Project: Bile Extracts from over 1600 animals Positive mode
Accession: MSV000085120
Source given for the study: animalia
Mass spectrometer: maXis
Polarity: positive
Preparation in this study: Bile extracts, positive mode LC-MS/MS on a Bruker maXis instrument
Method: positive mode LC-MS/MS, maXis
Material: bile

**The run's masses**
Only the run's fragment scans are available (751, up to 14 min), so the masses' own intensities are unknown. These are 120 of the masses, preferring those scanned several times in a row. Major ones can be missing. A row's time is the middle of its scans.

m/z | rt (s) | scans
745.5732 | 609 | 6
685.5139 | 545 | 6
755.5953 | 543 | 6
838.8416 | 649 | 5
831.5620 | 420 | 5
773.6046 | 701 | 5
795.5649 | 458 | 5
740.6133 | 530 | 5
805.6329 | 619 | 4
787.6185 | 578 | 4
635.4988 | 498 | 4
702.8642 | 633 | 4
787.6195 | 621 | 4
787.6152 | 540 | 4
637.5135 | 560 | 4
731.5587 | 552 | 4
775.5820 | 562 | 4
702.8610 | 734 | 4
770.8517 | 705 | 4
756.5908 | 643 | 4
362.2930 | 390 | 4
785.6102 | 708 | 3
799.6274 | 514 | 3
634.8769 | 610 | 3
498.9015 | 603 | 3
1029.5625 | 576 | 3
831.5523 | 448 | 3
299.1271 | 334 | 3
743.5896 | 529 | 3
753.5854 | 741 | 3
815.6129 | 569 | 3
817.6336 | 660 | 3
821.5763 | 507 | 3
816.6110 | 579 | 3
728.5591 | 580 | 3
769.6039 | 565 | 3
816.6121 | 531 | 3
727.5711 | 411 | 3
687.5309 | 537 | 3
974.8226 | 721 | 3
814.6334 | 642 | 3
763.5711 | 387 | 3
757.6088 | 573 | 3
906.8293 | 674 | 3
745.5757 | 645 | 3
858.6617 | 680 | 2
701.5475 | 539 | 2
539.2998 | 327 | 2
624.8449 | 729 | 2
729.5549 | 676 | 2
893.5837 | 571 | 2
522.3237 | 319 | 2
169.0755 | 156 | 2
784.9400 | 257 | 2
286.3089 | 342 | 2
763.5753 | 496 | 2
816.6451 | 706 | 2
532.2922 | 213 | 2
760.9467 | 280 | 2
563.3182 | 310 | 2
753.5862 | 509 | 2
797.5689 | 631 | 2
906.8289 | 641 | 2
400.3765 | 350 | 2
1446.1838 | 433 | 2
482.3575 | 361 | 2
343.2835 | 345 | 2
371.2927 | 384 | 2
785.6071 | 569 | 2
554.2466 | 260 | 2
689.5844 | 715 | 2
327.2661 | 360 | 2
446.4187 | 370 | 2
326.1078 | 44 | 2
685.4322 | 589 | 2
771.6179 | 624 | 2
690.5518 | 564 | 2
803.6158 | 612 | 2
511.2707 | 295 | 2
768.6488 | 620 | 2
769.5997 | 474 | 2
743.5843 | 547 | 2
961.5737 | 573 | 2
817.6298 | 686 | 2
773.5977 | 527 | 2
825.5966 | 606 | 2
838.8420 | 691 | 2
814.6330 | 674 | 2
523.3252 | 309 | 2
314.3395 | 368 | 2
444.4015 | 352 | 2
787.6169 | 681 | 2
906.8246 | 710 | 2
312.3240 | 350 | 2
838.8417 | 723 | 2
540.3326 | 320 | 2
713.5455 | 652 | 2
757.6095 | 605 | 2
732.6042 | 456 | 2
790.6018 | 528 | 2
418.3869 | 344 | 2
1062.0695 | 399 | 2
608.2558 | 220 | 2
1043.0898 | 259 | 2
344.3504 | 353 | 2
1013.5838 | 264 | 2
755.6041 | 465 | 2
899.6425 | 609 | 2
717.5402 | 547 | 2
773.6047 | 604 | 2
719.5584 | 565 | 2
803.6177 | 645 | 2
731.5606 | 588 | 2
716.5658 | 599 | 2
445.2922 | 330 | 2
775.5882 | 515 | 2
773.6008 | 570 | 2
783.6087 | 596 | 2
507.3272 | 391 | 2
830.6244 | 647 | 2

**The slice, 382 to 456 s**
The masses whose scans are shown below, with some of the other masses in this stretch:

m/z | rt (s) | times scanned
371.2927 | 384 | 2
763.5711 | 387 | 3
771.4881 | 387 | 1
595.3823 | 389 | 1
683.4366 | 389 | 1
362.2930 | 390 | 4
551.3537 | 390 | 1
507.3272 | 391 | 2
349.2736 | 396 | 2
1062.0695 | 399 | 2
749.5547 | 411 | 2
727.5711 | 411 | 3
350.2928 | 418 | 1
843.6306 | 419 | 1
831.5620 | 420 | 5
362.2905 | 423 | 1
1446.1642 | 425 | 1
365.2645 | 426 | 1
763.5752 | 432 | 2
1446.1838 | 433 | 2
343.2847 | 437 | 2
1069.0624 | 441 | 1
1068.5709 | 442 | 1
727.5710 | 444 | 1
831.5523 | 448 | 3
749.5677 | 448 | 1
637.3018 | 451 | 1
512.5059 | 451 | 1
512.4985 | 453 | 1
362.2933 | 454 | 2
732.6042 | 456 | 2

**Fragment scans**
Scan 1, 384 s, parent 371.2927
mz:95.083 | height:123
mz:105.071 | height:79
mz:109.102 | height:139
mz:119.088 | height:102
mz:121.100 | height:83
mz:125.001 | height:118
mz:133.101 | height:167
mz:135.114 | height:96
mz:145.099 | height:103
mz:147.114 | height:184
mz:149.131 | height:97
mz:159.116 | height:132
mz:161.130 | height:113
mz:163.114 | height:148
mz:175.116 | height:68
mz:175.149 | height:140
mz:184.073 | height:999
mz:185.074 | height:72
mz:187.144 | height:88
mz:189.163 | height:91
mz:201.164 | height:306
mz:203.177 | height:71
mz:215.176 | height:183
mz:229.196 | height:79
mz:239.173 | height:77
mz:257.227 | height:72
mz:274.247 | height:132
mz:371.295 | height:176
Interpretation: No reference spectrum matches. No formula scored well. Low-mass fragments fit 133.101 C10H13+, 109.102 C8H13+.

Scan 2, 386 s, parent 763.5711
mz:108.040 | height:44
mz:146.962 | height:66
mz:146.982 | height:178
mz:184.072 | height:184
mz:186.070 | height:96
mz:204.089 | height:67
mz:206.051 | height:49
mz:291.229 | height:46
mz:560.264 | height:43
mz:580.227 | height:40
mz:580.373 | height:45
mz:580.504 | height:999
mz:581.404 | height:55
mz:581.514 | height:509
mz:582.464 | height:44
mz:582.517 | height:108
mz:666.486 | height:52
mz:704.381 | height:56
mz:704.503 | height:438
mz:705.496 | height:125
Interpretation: Ion C42H81N2NaO6P+, likely [M+Na]+ of C42H81N2O6P; structure open.
Assigned peaks: 705.496 = C38H71N2NaO6P+ loss of C4H10; 704.503 = C39H72NNaO6P+ loss of C3H9N; 580.373 = C30H56NNaO6P+; 146.982 = C2H5NaO4P+

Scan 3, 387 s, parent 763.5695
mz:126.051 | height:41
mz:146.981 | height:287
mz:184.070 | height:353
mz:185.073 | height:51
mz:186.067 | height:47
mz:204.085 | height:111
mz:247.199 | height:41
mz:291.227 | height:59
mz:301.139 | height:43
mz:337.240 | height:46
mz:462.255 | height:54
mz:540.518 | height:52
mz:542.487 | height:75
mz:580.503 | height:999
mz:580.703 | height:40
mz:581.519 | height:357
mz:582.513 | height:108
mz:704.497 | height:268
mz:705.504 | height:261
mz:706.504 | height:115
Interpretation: Ion C42H81N2NaO6P+, likely [M+Na]+ of C42H81N2O6P; structure open.
Assigned peaks: 704.497 = C39H72NNaO6P+ loss of C3H9N; 540.518 = C37H66NO+; 247.199 = C12H27N2O3+; 126.051 = C4H9NNaO2+

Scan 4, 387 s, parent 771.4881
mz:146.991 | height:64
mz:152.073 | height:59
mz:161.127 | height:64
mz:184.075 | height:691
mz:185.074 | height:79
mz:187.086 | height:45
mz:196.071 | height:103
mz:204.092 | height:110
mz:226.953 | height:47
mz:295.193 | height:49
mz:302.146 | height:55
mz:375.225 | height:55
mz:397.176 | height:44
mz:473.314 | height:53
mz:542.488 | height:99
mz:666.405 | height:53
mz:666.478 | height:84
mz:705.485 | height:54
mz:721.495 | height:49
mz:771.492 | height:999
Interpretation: Tentatively the lipid PS 34:5 (C40H68NO10P, [M+NH4]+). This scan alone may not settle the call.
Assigned peaks: 771.492 = C40H72N2O10P+ (precursor); 705.485 = C36H70N2O9P+ loss of C4H2O; 196.071 = C6H15NO4P+; 184.075 = C12H10NO+; 161.127 = C7H17N2O2+; 146.991 = C4H3O6+

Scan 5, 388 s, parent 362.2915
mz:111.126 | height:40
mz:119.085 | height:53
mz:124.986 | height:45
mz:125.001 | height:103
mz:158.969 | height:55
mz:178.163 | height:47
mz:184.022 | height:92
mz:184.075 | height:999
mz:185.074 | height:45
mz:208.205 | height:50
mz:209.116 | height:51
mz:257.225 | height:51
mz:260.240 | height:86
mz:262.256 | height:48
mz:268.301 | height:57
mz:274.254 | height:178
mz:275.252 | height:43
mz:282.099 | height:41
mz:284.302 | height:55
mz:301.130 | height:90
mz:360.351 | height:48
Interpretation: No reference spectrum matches. Formula candidates: C19H40NO5+ 0.38.

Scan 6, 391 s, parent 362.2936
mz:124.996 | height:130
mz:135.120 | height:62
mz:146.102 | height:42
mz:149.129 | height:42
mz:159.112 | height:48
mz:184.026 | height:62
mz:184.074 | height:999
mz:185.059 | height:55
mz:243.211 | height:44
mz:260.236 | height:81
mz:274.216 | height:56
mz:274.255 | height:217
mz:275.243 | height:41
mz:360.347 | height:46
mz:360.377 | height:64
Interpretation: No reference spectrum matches. Formula candidates: C19H40NO5+ 0.09.

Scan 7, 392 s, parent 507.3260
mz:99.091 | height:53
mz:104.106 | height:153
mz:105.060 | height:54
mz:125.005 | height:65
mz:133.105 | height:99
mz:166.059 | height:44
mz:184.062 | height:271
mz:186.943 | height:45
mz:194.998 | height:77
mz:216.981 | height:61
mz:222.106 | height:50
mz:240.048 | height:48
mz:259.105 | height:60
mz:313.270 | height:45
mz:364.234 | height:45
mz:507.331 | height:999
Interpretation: Tentative composition C27H48NaO7+. Another ion of the same compound would help confirm this.

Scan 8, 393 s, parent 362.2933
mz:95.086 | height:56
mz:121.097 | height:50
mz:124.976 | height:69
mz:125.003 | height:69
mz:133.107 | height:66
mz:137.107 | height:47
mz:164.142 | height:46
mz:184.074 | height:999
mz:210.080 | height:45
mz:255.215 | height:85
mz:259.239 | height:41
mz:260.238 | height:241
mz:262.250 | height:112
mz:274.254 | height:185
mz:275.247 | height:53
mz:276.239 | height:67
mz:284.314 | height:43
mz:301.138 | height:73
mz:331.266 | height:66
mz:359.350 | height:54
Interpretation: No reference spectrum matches. Formula candidates: C19H40NO5+ 0.09. Low-mass fragments fit 95.086 C7H11+.

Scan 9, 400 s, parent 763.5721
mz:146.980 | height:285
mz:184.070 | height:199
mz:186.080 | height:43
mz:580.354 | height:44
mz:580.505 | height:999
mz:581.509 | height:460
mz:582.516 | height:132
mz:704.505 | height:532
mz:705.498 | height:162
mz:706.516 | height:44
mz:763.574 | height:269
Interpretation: Ion C42H81N2NaO6P+, likely [M+Na]+ of C42H81N2O6P; structure open.
Assigned peaks: 763.574 = C42H81N2NaO6P+ (precursor); 706.516 = C39H74NNaO6P+ loss of C3H7N; 705.498 = C38H71N2NaO6P+ loss of C4H10; 704.505 = C39H72NNaO6P+ loss of C3H9N

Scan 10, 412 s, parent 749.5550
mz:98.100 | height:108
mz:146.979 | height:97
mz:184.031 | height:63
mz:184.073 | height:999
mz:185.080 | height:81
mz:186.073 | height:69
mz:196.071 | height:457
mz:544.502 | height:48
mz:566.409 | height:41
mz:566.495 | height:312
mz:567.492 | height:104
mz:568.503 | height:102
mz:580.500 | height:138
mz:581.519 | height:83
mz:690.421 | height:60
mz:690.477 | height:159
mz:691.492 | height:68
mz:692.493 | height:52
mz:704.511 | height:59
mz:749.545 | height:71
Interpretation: Tentative composition C43H78N2O6P+.
Assigned peaks: 692.493 = C40H71NO6P+ loss of C3H7N; 690.477 = C40H69NO6P+ loss of C3H9N; 184.073 = C5H15NO4P+

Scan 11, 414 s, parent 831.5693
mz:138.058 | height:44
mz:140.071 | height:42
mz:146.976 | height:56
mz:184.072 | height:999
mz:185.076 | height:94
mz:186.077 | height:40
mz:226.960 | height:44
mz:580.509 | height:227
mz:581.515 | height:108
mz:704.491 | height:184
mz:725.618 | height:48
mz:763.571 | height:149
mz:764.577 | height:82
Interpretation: Tentative composition C46H82NNaO8P+. What was isolated is the M+1 isotope of that ion.

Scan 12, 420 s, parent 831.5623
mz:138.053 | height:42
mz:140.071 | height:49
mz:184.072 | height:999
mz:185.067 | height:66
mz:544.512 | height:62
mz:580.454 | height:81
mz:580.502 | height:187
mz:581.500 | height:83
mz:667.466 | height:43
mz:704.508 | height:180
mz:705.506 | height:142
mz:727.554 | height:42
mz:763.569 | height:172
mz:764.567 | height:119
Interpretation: Tentatively the lipid PE 42:9 (C47H76NO8P, [M+NH4]+).
Assigned peaks: 544.512 = C36H66NO2+; 184.072 = C5H15NO4P+; 140.071 = C7H10NO2+; 138.053 = C7H8NO2+

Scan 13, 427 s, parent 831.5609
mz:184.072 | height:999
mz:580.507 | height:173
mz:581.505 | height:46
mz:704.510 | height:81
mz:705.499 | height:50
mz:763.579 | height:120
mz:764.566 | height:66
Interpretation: Tentatively the lipid PE 42:9 (C47H76NO8P, [M+NH4]+).
Assigned peaks: 184.072 = C5H15NO4P+

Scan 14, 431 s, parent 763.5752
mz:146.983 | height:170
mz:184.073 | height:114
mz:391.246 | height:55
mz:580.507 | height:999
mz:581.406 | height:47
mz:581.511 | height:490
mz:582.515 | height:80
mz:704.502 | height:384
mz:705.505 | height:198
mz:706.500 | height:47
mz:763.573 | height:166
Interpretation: Ion C42H81N2NaO6P+, likely [M+Na]+ of C42H81N2O6P; structure open.
Assigned peaks: 763.573 = C42H81N2NaO6P+ (precursor); 704.502 = C39H72NNaO6P+ loss of C3H9N

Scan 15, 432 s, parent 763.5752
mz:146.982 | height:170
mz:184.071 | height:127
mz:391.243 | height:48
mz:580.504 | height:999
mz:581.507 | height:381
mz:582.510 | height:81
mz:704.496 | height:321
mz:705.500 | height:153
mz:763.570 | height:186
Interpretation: Ion C42H81N2NaO6P+, likely [M+Na]+ of C42H81N2O6P; structure open.
Assigned peaks: 763.570 = C42H81N2NaO6P+ (precursor); 704.496 = C39H72NNaO6P+ loss of C3H9N; 146.982 = C2H5NaO4P+

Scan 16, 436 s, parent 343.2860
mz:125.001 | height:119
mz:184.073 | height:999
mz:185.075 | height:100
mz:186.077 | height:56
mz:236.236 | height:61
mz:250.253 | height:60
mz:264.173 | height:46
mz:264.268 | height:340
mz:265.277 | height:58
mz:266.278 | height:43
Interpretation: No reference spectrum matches. Formula candidates: C21H35N4+ 0.10.

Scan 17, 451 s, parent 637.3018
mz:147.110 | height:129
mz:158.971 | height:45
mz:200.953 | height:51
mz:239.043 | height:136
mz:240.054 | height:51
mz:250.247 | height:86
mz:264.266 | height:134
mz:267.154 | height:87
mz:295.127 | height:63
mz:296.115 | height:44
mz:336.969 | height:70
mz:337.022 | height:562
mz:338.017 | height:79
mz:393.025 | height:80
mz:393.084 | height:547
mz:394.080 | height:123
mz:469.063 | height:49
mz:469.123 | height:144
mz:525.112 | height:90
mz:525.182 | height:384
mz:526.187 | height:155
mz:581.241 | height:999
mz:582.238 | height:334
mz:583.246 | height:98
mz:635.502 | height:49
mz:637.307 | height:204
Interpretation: Tentative composition C33H51O8P2+.
Candidates for C33H50O8P2 [M+H]+, with the chance of each: CC(C)(C)c1ccc(OP2(=O)OCC3(CO2)COP(=O)(Oc2ccc(C(C)(C)C)cc2C(C)(C)C)OC3)c(C(C)(C)C)c1, p=47%; other, p=53%
Assigned peaks: 637.307 = C33H51O8P2+ (precursor); 581.241 = C29H43O8P2+ loss of C4H8; 525.182 = C25H35O8P2+; 393.084 = C15H23O8P2+; 336.969 = C13H7O7P2+; 239.043 = C4H17O7P2+

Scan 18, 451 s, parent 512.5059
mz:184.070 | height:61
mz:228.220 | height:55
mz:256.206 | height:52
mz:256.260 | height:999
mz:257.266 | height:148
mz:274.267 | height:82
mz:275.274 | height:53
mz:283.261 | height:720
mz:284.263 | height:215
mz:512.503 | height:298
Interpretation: The ion is C32H66NO3+. This scan alone may not settle the call. Much of the strong signal is not assigned to this ion.

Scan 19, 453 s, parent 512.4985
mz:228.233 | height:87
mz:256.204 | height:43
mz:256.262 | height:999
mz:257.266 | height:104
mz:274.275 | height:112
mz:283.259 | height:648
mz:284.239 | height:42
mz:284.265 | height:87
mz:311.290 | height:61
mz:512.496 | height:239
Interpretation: The ion is C32H66NO3+. This scan alone may not settle the call.
Assigned peaks: 311.290 = C20H39O2+; 274.275 = C16H36NO2+; 256.262 = C16H34NO+; 228.233 = C14H30NO+

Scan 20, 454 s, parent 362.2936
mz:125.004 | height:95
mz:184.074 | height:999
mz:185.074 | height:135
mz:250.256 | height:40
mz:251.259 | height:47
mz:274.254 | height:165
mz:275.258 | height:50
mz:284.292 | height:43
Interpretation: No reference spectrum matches. Formula candidates: C19H40NO5+ 0.09.

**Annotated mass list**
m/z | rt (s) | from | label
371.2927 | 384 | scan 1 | unlabelled
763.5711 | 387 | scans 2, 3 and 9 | probably C42H81N2O6P [M+Na]+
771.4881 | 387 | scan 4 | tentatively PS 34:5, C40H68NO10P [M+NH4]+
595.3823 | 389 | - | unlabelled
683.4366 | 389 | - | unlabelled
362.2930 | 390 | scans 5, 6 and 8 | unlabelled
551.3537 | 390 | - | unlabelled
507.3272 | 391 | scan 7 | tentatively C27H48NaO7+
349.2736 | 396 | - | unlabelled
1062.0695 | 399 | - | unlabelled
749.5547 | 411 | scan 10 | tentatively C43H78N2O6P+
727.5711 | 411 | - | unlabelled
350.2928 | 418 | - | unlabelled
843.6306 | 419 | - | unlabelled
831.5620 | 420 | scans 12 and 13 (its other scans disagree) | tentatively PE 42:9, C47H76NO8P [M+NH4]+
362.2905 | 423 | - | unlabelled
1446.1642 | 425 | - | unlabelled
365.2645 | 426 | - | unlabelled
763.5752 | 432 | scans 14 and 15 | probably C42H81N2O6P [M+Na]+
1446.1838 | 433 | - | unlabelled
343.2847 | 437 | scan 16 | unlabelled
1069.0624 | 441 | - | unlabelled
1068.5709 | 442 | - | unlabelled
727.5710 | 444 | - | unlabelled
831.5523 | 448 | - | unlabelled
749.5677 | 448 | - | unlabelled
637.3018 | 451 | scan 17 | tentatively C33H51O8P2+
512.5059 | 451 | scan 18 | probably C32H66NO3+ (the spectrum may be mixed)
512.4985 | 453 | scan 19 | probably C32H66NO3+
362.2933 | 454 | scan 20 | unlabelled
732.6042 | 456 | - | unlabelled